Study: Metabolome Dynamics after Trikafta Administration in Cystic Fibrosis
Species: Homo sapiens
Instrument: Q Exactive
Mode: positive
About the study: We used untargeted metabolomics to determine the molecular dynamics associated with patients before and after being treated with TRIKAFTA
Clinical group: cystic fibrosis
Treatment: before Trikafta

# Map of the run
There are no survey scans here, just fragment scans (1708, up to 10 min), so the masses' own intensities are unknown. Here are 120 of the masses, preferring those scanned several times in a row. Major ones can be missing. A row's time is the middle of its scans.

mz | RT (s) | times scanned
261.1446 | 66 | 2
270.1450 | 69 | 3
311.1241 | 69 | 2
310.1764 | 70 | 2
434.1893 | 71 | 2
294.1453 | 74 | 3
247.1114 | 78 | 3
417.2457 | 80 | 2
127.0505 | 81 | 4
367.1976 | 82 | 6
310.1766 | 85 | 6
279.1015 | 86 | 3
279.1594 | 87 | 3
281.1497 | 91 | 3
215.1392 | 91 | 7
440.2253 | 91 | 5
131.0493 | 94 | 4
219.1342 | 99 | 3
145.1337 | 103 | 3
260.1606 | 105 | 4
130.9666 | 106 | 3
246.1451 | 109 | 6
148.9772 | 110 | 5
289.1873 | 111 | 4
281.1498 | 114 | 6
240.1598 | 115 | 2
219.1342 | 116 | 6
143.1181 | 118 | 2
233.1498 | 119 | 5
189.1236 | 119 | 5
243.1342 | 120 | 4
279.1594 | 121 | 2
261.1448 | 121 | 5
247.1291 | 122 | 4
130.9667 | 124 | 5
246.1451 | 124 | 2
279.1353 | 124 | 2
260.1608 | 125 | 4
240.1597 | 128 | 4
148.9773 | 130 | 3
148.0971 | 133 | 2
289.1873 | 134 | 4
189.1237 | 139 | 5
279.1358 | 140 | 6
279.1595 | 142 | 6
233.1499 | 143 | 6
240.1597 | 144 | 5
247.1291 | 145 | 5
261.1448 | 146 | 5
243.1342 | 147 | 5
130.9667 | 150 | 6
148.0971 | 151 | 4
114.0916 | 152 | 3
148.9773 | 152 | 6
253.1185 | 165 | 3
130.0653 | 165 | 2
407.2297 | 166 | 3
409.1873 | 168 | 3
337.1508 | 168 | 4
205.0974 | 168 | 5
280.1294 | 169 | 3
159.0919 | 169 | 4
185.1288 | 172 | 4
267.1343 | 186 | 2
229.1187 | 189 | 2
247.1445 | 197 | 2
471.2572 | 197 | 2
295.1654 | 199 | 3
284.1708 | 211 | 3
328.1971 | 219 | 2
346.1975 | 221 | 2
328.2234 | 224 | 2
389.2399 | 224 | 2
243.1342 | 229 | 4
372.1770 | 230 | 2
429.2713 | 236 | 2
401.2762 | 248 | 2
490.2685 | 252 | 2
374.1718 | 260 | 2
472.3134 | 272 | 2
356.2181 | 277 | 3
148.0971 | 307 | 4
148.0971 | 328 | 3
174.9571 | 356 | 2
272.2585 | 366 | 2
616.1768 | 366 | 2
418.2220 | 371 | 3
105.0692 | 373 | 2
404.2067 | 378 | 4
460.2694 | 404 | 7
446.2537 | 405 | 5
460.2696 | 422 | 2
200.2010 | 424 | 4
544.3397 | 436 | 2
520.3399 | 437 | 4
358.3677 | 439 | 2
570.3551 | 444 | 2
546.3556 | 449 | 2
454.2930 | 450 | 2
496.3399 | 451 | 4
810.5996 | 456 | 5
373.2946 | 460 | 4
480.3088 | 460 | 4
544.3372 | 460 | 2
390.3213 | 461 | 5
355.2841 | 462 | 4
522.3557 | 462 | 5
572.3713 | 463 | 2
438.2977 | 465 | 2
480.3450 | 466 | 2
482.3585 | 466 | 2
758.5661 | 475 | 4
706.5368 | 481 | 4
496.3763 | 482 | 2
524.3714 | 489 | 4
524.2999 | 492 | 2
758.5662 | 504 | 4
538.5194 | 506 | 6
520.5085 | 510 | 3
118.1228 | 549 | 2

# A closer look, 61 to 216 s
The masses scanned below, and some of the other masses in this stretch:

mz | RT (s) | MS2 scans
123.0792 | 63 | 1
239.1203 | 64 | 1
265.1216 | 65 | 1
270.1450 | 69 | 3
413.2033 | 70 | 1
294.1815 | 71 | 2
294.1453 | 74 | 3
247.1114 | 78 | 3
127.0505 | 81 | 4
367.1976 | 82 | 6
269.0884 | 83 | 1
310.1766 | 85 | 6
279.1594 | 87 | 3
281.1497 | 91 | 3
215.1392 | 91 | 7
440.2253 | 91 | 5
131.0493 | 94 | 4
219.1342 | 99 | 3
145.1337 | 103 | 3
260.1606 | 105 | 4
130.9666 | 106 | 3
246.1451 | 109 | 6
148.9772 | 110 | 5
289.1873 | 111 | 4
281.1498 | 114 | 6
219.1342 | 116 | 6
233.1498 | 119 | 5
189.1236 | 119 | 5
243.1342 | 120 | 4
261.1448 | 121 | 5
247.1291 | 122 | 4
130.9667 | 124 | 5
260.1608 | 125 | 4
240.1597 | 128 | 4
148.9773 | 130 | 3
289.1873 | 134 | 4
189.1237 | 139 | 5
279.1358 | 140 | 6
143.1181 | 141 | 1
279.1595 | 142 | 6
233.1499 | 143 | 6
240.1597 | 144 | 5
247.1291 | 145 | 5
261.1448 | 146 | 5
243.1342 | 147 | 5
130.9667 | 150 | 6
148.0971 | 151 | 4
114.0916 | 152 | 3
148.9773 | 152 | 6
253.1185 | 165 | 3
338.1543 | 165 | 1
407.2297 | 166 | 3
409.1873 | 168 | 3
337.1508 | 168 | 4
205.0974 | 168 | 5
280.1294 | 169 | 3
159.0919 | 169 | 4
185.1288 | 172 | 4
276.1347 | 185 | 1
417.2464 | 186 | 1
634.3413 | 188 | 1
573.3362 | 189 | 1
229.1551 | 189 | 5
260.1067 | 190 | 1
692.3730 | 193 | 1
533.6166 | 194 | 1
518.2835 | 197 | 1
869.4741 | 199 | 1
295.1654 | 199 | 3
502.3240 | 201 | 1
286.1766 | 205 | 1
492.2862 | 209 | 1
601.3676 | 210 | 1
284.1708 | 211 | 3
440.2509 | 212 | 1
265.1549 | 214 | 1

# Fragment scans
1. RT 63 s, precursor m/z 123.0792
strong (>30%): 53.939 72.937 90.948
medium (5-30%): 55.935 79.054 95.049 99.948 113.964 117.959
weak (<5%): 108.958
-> Ion formula probably C8H11O+. Some main peaks are unassigned, so the spectrum may be mixed.

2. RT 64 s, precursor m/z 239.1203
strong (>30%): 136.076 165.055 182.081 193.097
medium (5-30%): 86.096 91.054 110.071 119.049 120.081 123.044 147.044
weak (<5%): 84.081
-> Low-mass fragments fit 136.076 C8H10NO+, 120.081 C8H10N+, 91.054 C7H7+, 86.096 C5H12N+. Commonly read as 136.076 (tyrosine immonium), though other structures fit. No confident formula. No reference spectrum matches.

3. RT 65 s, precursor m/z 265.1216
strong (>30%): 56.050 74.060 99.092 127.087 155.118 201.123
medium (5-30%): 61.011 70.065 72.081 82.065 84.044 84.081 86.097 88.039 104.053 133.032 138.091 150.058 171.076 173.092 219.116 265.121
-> C10H21N2O4S+; most likely C10H20N2O4S as [M+H]+. No structure assigned. Class: Carboxylic acids and derivatives.
Peaks: 56.050 = C3H6N+; 61.011 = C2H5S+; 70.065 = C4H8N+; 72.081 = C4H10N+; 74.060 = C3H8NO+; 82.065 = C5H8N+; 84.044 = C4H6NO+; 84.081 = C5H10N+; 86.097 = C5H12N+; 88.039 = C3H6NO2+; 99.092 = C5H11N2+; 104.053 = C4H10NS+; 127.087 = C6H11N2O+; 133.032 = C5H9O2S+; 138.091 = C8H12NO+; 150.058 = C5H12NO2S+; 155.118 = C8H15N2O+; 171.076 = C7H11N2O3+; 173.092 = C7H13N2O3+ loss of C3H8OS; 201.123 = C9H17N2O3+ loss of CH4OS; 219.116 = C9H19N2O2S+ loss of CH2O2; 265.121 = C10H21N2O4S+ (precursor)
Candidates for C10H20N2O4S [M+H]+, with the chance of each: CC(C)C(NC(=O)C(N)CCS(C)=O)C(=O)O (in silico) (0.08); CC(C)C(N)C(=O)NC(CC[S+](C)[O-])C(=O)O (0.03); something else (0.89)

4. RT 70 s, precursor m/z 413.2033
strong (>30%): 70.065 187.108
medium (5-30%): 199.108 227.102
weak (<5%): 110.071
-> C18H29N4O7+; most likely C18H28N4O7 as [M+H]+. No structure assigned. Class: Polypeptides.
Peaks: 70.065 = C4H8N+; 110.071 = C5H8N3+; 187.108 = C8H15N2O3+; 199.108 = C9H15N2O3+; 227.102 = C10H15N2O4+
Candidates for C18H28N4O7 [M+H]+, with the chance of each: CC(NC(=O)C1CCCN1C(=O)C(CCC(=O)O)NC(=O)C1CCCN1)C(=O)O (in silico) (0.20); something else (0.80)

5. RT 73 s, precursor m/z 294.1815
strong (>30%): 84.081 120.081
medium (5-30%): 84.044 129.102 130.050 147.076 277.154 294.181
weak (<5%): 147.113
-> The ion is C15H24N3O3+. Class: Carboxylic acids and derivatives.
Peaks: 84.044 = C4H6NO+; 84.081 = C5H10N+; 120.081 = C8H10N+; 129.102 = C6H13N2O+; 130.050 = C5H8NO3+; 147.076 = C5H11N2O3+; 147.113 = C6H15N2O2+; 277.154 = C15H21N2O3+ loss of NH3; 294.181 = C15H24N3O3+ (precursor)

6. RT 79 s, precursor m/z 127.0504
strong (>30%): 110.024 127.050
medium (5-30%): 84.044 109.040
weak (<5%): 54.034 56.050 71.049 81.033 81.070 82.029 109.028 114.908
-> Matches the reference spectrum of Thymine. Formula C5H6N2O2, ion [M+H]+, structure O=c1[nH]c(=O)[nH]cc1C. Belongs to Organoheterocyclic compounds > Diazines.
Peaks: 54.034 = C3H4N+ loss of C2H3NO2; 56.050 = C3H6N+ loss of C2HNO2; 82.029 = C4H4NO+ loss of CH3NO; 84.044 = C4H6NO+ loss of HNCO; 109.040 = C5H5N2O+ loss of H2O; 110.024 = C5H4NO2+ loss of NH3; 127.050 = C5H7N2O2+ (precursor)

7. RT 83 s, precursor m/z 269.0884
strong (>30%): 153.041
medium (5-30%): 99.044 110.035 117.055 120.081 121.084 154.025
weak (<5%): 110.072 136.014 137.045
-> C10H13N4O5+; most likely C10H12N4O5 as [M+H]+. No structure assigned. Class: Purine nucleosides.
Peaks: 99.044 = C5H7O2+; 110.035 = C4H4N3O+; 110.072 = C5H8N3+; 117.055 = C5H9O3+; 120.081 = C8H10N+; 137.045 = C5H5N4O+; 153.041 = C5H5N4O2+; 154.025 = C5H4N3O3+
Candidates for C10H12N4O5 [M+H]+, with the chance of each: O=c1[nH]c(=O)c2ncn(C3CC(O)C(CO)O3)c2[nH]1 (0.06); xanthosine, O=c1nc(O)c2c(ncn2C2CC(O)C(CO)O2)[nH]1 (0.04); something else (0.90)

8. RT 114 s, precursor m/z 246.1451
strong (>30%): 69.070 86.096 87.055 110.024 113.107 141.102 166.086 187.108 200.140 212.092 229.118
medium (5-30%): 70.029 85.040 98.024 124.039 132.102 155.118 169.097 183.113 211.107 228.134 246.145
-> C10H20N3O4+; most likely C10H19N3O4 as [M+H]+. No structure assigned. Class: Carboxylic acids and derivatives.
Peaks: 69.070 = C5H9+; 70.029 = C3H4NO+; 85.040 = C3H5N2O+; 86.096 = C5H12N+; 87.055 = C3H7N2O+; 98.024 = C4H4NO2+; 110.024 = C5H4NO2+; 113.107 = C6H13N2+; 124.039 = C6H6NO2+; 132.102 = C6H14NO2+; 141.102 = C7H13N2O+; 155.118 = C8H15N2O+ loss of C2H5NO3; 166.086 = C9H12NO2+; 169.097 = C8H13N2O2+ loss of C2H7NO2; 183.113 = C9H15N2O2+ loss of CH5NO2; 187.108 = C8H15N2O3+ loss of C2H5NO; 200.140 = C9H18N3O2+ loss of CH2O2; 211.107 = C10H15N2O3+ loss of H2O + NH3; 228.134 = C10H18N3O3+ loss of H2O; 229.118 = C10H17N2O4+ loss of NH3; 246.145 = C10H20N3O4+ (precursor)
Candidates for C10H19N3O4 [M+H]+, with the chance of each: Asparaginyl-Isoleucine, CCC(C)C(NC(=O)C(N)CC(N)=O)C(=O)O (0.18); Asn-Leu, CC(C)CC(NC(=O)C(N)CC(N)=O)C(=O)O (0.04); something else (0.78)

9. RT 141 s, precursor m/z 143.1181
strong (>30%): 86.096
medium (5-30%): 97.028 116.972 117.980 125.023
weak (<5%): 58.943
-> The ion is C7H15N2O+.
Peaks: 86.096 = C5H12N+ loss of C2H3NO

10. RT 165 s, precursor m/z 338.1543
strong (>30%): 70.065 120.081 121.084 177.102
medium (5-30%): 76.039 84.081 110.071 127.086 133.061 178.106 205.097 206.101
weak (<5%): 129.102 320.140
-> Low-mass fragments fit 127.086 C6H11N2O+, 120.081 C8H10N+, 110.071 C5H8N3+, 84.081 C5H10N+, 76.039 C2H6NO2+, 70.065 C4H8N+. Commonly read as 120.081 (phenylalanine immonium), 70.065 (proline immonium), though other structures fit. No confident formula. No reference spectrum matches.

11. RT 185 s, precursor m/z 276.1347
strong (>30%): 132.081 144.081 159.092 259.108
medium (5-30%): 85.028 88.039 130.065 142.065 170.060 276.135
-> The ion is C14H18N3O3+. Class: Carboxylic acids and derivatives.
Peaks: 85.028 = C4H5O2+; 88.039 = C3H6NO2+; 130.065 = C9H8N+; 132.081 = C9H10N+; 142.065 = C10H8N+; 144.081 = C10H10N+; 159.092 = C10H11N2+; 170.060 = C11H8NO+; 259.108 = C14H15N2O3+ loss of NH3; 276.135 = C14H18N3O3+ (precursor)

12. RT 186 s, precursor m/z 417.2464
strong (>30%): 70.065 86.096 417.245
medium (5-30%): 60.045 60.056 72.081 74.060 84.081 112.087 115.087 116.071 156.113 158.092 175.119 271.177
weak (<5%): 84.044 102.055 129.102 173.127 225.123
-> C17H33N6O6+; most likely C17H32N6O6 as [M+H]+. No structure assigned. Class: Polypeptides.
Peaks: 60.045 = C2H6NO+; 70.065 = C4H8N+; 72.081 = C4H10N+; 74.060 = C3H8NO+; 84.044 = C4H6NO+; 84.081 = C5H10N+; 86.096 = C5H12N+; 102.055 = C4H8NO2+; 112.087 = C5H10N3+; 115.087 = C5H11N2O+; 116.071 = C5H10NO2+; 129.102 = C6H13N2O+; 156.113 = C7H14N3O+; 158.092 = C6H12N3O2+; 175.119 = C6H15N4O2+; 225.123 = C11H17N2O3+; 271.177 = C12H23N4O3+; 417.245 = C17H33N6O6+ (precursor)

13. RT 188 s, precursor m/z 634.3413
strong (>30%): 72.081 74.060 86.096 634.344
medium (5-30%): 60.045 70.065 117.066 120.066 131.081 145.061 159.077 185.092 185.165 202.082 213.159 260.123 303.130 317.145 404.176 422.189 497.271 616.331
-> C26H48N7O11+; most likely C26H47N7O11 as [M+H]+. No structure assigned. Class: Polypeptides.
Peaks: 60.045 = C2H6NO+; 70.065 = C4H8N+; 72.081 = C4H10N+; 74.060 = C3H8NO+; 86.096 = C5H12N+; 117.066 = C4H9N2O2+; 120.066 = C4H10NO3+; 131.081 = C5H11N2O2+; 145.061 = C5H9N2O3+; 159.077 = C6H11N2O3+; 185.092 = C8H13N2O3+; 185.165 = C10H21N2O+; 202.082 = C7H12N3O4+; 213.159 = C11H21N2O2+; 260.123 = C8H16N6O4+•; 404.176 = C15H26N5O8+; 422.189 = C15H28N5O9+; 616.331 = C26H46N7O10+ loss of H2O; 634.344 = C26H48N7O11+ (precursor)

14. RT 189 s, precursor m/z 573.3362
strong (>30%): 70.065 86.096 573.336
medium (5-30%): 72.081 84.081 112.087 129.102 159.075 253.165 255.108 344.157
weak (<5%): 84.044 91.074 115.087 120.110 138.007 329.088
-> C24H45N8O8+; most likely C24H44N8O8 as [M+H]+. No structure assigned. Class: Carboxylic acids and derivatives.
Peaks: 70.065 = C4H8N+; 72.081 = C4H10N+; 84.044 = C4H6NO+; 84.081 = C5H10N+; 86.096 = C5H12N+; 112.087 = C5H10N3+; 115.087 = C5H11N2O+; 129.102 = C6H13N2O+; 344.157 = C13H22N5O6+; 573.336 = C24H45N8O8+ (precursor)
Candidates for C24H44N8O8 [M+H]+, with the chance of each: CCC(C)C(N)C(=O)NC(CCCNC(=N)N)C(=O)NC(CC(=O)O)C(=O)NC(C)C(=O)NC(C(=O)O)C(C)C (in silico) (0.19); something else (0.81)

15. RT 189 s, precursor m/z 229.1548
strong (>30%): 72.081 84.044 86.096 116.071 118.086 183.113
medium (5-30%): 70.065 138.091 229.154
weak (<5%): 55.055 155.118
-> C11H21N2O3+; most likely C11H20N2O3 as [M+H]+. No structure assigned. Class: Carboxylic acids and derivatives.
Peaks: 55.055 = C4H7+; 70.065 = C4H8N+; 72.081 = C4H10N+; 84.044 = C4H6NO+; 86.096 = C5H12N+; 116.071 = C5H10NO2+; 118.086 = C5H12NO2+; 138.091 = C8H12NO+ loss of C3H9NO2; 155.118 = C8H15N2O+ loss of C3H6O2; 183.113 = C9H15N2O2+ loss of C2H6O; 229.154 = C11H21N2O3+ (precursor)

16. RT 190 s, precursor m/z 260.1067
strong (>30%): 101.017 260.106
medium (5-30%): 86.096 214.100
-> Formula only (level 4): C10H17N3O3S, [M+H]+.
Peaks: 86.096 = C5H12N+; 101.017 = C3H5N2S+; 214.100 = C9H16N3OS+ loss of CH2O2; 260.106 = C10H18N3O3S+ (precursor)

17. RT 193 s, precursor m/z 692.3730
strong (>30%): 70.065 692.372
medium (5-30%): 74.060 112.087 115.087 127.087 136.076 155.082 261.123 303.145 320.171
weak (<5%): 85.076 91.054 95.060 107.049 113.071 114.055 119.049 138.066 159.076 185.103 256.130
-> C31H50N9O9+; most likely C31H49N9O9 as [M+H]+. No structure assigned. Class: Polypeptides.
Peaks: 70.065 = C4H8N+; 74.060 = C3H8NO+; 85.076 = C4H9N2+; 91.054 = C7H7+; 95.060 = C5H7N2+; 107.049 = C7H7O+; 112.087 = C5H10N3+; 113.071 = C5H9N2O+; 114.055 = C5H8NO2+; 115.087 = C5H11N2O+; 119.049 = C8H7O+; 127.087 = C6H11N2O+; 136.076 = C8H10NO+; 138.066 = C6H8N3O+; 155.082 = C7H11N2O2+; 159.076 = C6H11N2O3+; 185.103 = C7H13N4O2+; 261.123 = C14H17N2O3+; 692.372 = C31H50N9O9+ (precursor)
Candidates for C31H49N9O9 [M+H]+, with the chance of each: CC(C)C(NC(=O)C(NC(=O)CNC(=O)C1CCCN1C(=O)C(CCCNC(=N)N)NC(=O)C(N)Cc1ccc(O)cc1)C(C)O)C(=O)O (in silico) (0.14); something else (0.86)

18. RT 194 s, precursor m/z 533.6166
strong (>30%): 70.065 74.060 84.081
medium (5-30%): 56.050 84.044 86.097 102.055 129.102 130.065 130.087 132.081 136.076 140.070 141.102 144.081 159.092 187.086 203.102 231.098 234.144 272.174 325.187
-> Low-mass fragments fit 159.092 C10H11N2+, 144.081 C10H10N+, 141.102 C7H13N2O+, 140.070 C7H10NO2+, 136.076 C8H10NO+, 132.081 C9H10N+, 130.087 C6H12NO2+, 130.065 C9H8N+, 129.102 C6H13N2O+, 102.055 C4H8NO2+, 86.097 C5H12N+, 84.081 C5H10N+, 84.044 C4H6NO+, 74.060 C3H8NO+, 70.065 C4H8N+, 56.050 C3H6N+. Commonly read as 159.092 (tryptophan immonium), 86.097 (leucine or isoleucine immonium), 84.081 (lysine or pipecolate immonium), though other structures fit. No confident formula. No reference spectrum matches.

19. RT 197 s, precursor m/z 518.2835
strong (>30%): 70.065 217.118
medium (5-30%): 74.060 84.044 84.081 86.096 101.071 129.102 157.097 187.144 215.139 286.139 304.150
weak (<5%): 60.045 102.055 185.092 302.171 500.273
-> C22H40N5O9+; most likely C22H39N5O9 as [M+H]+. No structure assigned. Class: Polypeptides.
Peaks: 60.045 = C2H6NO+; 70.065 = C4H8N+; 74.060 = C3H8NO+; 84.044 = C4H6NO+; 84.081 = C5H10N+; 86.096 = C5H12N+; 101.071 = C4H9N2O+; 102.055 = C4H8NO2+; 129.102 = C6H13N2O+; 157.097 = C7H13N2O2+; 185.092 = C8H13N2O3+; 187.144 = C9H19N2O2+; 215.139 = C10H19N2O3+; 217.118 = C9H17N2O4+; 286.139 = C12H20N3O5+; 302.171 = C13H24N3O5+; 304.150 = C12H22N3O6+; 500.273 = C22H38N5O8+ loss of H2O
Candidates for C22H39N5O9 [M+H]+, with the chance of each: CC(C)CC(NC(=O)C(N)C(C)O)C(=O)NC(CO)C(=O)N1CCCC1C(=O)NC(C(=O)O)C(C)O (in silico) (0.16); something else (0.84)

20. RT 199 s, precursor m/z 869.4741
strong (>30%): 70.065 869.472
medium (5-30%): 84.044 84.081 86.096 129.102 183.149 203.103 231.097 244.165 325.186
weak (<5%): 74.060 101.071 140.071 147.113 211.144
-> The ion is C38H65N10O13+. Class: Polypeptides.
Peaks: 70.065 = C4H8N+; 74.060 = C3H8NO+; 84.044 = C4H6NO+; 84.081 = C5H10N+; 86.096 = C5H12N+; 101.071 = C4H9N2O+; 129.102 = C6H13N2O+; 140.071 = C7H10NO2+; 147.113 = C6H15N2O2+; 183.149 = C10H19N2O+; 203.103 = C8H15N2O4+; 211.144 = C11H19N2O2+; 231.097 = C9H15N2O5+; 244.165 = C11H22N3O3+; 869.472 = C38H65N10O13+ (precursor)

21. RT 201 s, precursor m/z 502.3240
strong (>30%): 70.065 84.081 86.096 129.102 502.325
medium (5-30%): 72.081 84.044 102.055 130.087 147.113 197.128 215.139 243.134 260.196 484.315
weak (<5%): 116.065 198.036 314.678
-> C23H44N5O7+; most likely C23H43N5O7 as [M+H]+. No structure assigned. Class: Polypeptides.
Peaks: 70.065 = C4H8N+; 72.081 = C4H10N+; 84.044 = C4H6NO+; 84.081 = C5H10N+; 86.096 = C5H12N+; 102.055 = C4H8NO2+; 129.102 = C6H13N2O+; 130.087 = C6H12NO2+; 147.113 = C6H15N2O2+; 197.128 = C10H17N2O2+; 198.036 = C3H8N3O7+; 215.139 = C10H19N2O3+; 243.134 = C11H19N2O4+; 260.196 = C12H26N3O3+; 502.325 = C23H44N5O7+ (precursor)

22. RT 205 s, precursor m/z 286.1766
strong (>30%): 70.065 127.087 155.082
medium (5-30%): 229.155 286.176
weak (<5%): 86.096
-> The ion is C13H24N3O4+.
Peaks: 70.065 = C4H8N+; 86.096 = C5H12N+; 127.087 = C6H11N2O+; 155.082 = C7H11N2O2+; 229.155 = C11H21N2O3+ loss of C2H3NO; 286.176 = C13H24N3O4+ (precursor)

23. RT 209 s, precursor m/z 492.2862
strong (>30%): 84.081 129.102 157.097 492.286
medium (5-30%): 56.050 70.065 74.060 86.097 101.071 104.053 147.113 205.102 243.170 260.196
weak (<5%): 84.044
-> C21H42N5O6S+; most likely C21H41N5O6S as [M+H]+. No structure assigned. Class: Polypeptides.
Peaks: 56.050 = C3H6N+; 70.065 = C4H8N+; 74.060 = C3H8NO+; 84.044 = C4H6NO+; 84.081 = C5H10N+; 86.097 = C5H12N+; 101.071 = C4H9N2O+; 104.053 = C4H10NS+; 129.102 = C6H13N2O+; 147.113 = C6H15N2O2+; 157.097 = C7H13N2O2+; 205.102 = C16H13+; 243.170 = C12H23N2O3+; 260.196 = C12H26N3O3+; 492.286 = C21H42N5O6S+ (precursor)
Candidates for C21H41N5O6S [M+H]+, with the chance of each: CSCCC(NC(=O)C(N)C(C)O)C(=O)NC(CCCCN)C(=O)NC(CC(C)C)C(=O)O (in silico) (0.07); CCC(C)C(NC(=O)C(CCCCN)NC(=O)C(CCSC)NC(=O)C(N)C(C)O)C(=O)O (in silico) (0.03); something else (0.90)

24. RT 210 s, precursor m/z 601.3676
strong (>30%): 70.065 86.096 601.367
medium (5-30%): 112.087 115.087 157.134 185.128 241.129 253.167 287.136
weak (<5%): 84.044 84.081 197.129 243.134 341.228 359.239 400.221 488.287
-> C26H49N8O8+; most likely C26H48N8O8 as [M+H]+. No structure assigned.
Peaks: 70.065 = C4H8N+; 84.044 = C4H6NO+; 84.081 = C5H10N+; 86.096 = C5H12N+; 112.087 = C5H10N3+; 115.087 = C5H11N2O+; 157.134 = C8H17N2O+; 185.128 = C9H17N2O2+; 197.129 = C10H17N2O2+; 241.129 = C10H17N4O3+; 243.134 = C11H19N2O4+; 253.167 = C12H21N4O2+; 341.228 = C14H33N2O7+; 359.239 = C15H31N6O4+; 488.287 = C25H38N5O5+; 601.367 = C26H49N8O8+ (precursor)

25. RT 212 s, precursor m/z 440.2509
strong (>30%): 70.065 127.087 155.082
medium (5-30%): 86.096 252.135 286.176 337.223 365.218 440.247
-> C20H34N5O6+; most likely C20H33N5O6 as [M+H]+. No structure assigned. Class: Polypeptides.
Peaks: 70.065 = C4H8N+; 86.096 = C5H12N+; 127.087 = C6H11N2O+; 155.082 = C7H11N2O2+; 252.135 = C12H18N3O3+; 286.176 = C13H24N3O4+; 337.223 = C17H29N4O3+; 365.218 = C18H29N4O4+ loss of C2H5NO2; 440.247 = C20H34N5O6+ (precursor)
Candidates for C20H33N5O6 [M+H]+, with the chance of each: CCC(C)C(NC(=O)C1CCCN1C(=O)C1CCCN1C(=O)CN)C(=O)NCC(=O)O (in silico) (0.08); CC(C)CC(NC(=O)C1CCCN1C(=O)C1CCCN1C(=O)CN)C(=O)NCC(=O)O (in silico) (0.04); something else (0.88)

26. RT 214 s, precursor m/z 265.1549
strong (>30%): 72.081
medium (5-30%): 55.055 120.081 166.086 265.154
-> The ion is C14H21N2O3+. Class: Carboxylic acids and derivatives. May be an in-source fragment.
Peaks: 55.055 = C4H7+; 72.081 = C4H10N+; 120.081 = C8H10N+; 166.086 = C9H12NO2+ loss of C5H9NO; 265.154 = C14H21N2O3+ (precursor)

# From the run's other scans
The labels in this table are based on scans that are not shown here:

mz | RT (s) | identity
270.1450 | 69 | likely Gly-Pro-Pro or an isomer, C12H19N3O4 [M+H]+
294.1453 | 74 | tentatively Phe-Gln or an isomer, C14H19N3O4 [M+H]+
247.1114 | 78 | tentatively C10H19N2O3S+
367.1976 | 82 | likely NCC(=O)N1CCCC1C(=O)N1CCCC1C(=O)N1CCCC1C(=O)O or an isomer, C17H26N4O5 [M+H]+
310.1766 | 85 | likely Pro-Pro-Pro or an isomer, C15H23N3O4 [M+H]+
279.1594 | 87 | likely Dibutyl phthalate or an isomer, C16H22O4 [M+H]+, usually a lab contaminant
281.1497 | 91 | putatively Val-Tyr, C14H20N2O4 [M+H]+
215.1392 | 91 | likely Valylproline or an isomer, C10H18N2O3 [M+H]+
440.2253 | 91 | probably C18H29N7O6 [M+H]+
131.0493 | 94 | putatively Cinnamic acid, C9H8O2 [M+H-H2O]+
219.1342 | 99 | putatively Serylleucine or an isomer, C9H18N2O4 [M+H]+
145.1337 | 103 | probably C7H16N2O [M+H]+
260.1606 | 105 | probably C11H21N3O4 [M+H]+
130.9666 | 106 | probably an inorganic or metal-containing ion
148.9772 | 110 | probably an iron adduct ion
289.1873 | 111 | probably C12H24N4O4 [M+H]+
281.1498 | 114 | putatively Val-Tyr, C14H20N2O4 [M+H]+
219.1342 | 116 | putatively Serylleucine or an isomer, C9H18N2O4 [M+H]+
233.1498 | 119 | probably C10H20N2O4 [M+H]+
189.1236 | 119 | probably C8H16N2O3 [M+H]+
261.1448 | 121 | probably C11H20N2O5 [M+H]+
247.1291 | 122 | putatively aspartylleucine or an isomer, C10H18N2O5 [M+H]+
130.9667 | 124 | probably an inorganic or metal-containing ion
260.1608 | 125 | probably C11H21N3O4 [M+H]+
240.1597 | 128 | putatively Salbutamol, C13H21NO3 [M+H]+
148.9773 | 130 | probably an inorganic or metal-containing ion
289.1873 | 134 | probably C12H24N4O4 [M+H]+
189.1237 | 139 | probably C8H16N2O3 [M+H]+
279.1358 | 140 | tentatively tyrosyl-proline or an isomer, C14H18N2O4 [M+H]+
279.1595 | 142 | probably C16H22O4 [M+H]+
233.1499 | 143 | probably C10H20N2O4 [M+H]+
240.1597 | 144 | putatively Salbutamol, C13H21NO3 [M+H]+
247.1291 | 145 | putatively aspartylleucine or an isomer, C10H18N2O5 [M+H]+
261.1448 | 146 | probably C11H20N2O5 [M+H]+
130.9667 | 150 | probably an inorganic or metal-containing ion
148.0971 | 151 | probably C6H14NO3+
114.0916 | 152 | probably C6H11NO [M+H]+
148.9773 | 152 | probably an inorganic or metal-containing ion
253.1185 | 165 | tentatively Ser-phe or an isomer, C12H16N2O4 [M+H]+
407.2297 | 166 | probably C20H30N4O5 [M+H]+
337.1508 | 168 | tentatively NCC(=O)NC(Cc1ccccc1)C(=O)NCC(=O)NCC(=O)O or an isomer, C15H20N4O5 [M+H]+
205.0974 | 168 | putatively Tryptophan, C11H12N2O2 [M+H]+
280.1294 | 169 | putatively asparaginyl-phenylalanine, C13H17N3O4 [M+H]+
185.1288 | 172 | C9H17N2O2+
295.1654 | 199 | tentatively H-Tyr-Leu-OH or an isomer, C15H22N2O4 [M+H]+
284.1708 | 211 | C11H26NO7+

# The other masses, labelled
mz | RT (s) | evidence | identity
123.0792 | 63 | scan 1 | tentatively C8H11O+ (the spectrum may be mixed)
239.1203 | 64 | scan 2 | unlabelled
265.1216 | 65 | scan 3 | probably C10H20N2O4S [M+H]+
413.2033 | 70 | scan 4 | probably C18H28N4O7 [M+H]+
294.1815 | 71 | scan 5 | C15H24N3O3+
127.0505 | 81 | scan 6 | putatively Thymine, C5H6N2O2 [M+H]+
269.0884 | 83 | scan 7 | probably C10H12N4O5 [M+H]+
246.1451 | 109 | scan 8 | probably C10H19N3O4 [M+H]+
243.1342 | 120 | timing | probably [M+H-H2O]+ of the molecule that gives 261.1448 (C11H20N2O5)
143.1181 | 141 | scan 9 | C7H15N2O+
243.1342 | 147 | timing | probably [M+H-H2O]+ of the molecule that gives 261.1448 (C11H20N2O5)
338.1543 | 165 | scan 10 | unlabelled
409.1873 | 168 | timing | probably [2M+H]+ of the molecule that gives 205.0974 (putatively Tryptophan)
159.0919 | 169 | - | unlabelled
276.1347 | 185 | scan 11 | C14H18N3O3+
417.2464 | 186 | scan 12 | probably C17H32N6O6 [M+H]+
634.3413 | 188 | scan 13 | probably C26H47N7O11 [M+H]+
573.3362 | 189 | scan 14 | probably C24H44N8O8 [M+H]+
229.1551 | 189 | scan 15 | probably C11H20N2O3 [M+H]+
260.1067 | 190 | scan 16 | probably C10H17N3O3S [M+H]+
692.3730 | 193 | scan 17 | probably C31H49N9O9 [M+H]+
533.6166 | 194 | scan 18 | unlabelled
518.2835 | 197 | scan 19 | probably C22H39N5O9 [M+H]+
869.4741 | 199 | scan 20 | C38H65N10O13+
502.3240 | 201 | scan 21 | probably C23H43N5O7 [M+H]+
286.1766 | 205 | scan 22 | C13H24N3O4+
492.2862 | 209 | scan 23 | probably C21H41N5O6S [M+H]+
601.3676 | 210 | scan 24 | probably C26H48N8O8 [M+H]+
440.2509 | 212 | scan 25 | probably C20H33N5O6 [M+H]+
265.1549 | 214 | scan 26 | C14H21N2O3+

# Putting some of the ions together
- At 121 s, 2 masses probably come from one molecule, C11H20N2O5: 261.1448 [M+H]+ and 243.1342 [M+H-H2O]+.
- At 146 s, 2 masses probably come from one molecule, C11H20N2O5: 261.1448 [M+H]+ and 243.1342 [M+H-H2O]+.
- At 168 s, 2 masses probably come from one molecule, putatively Tryptophan (C11H12N2O2): 205.0974 [M+H]+ and 409.1873 [2M+H]+.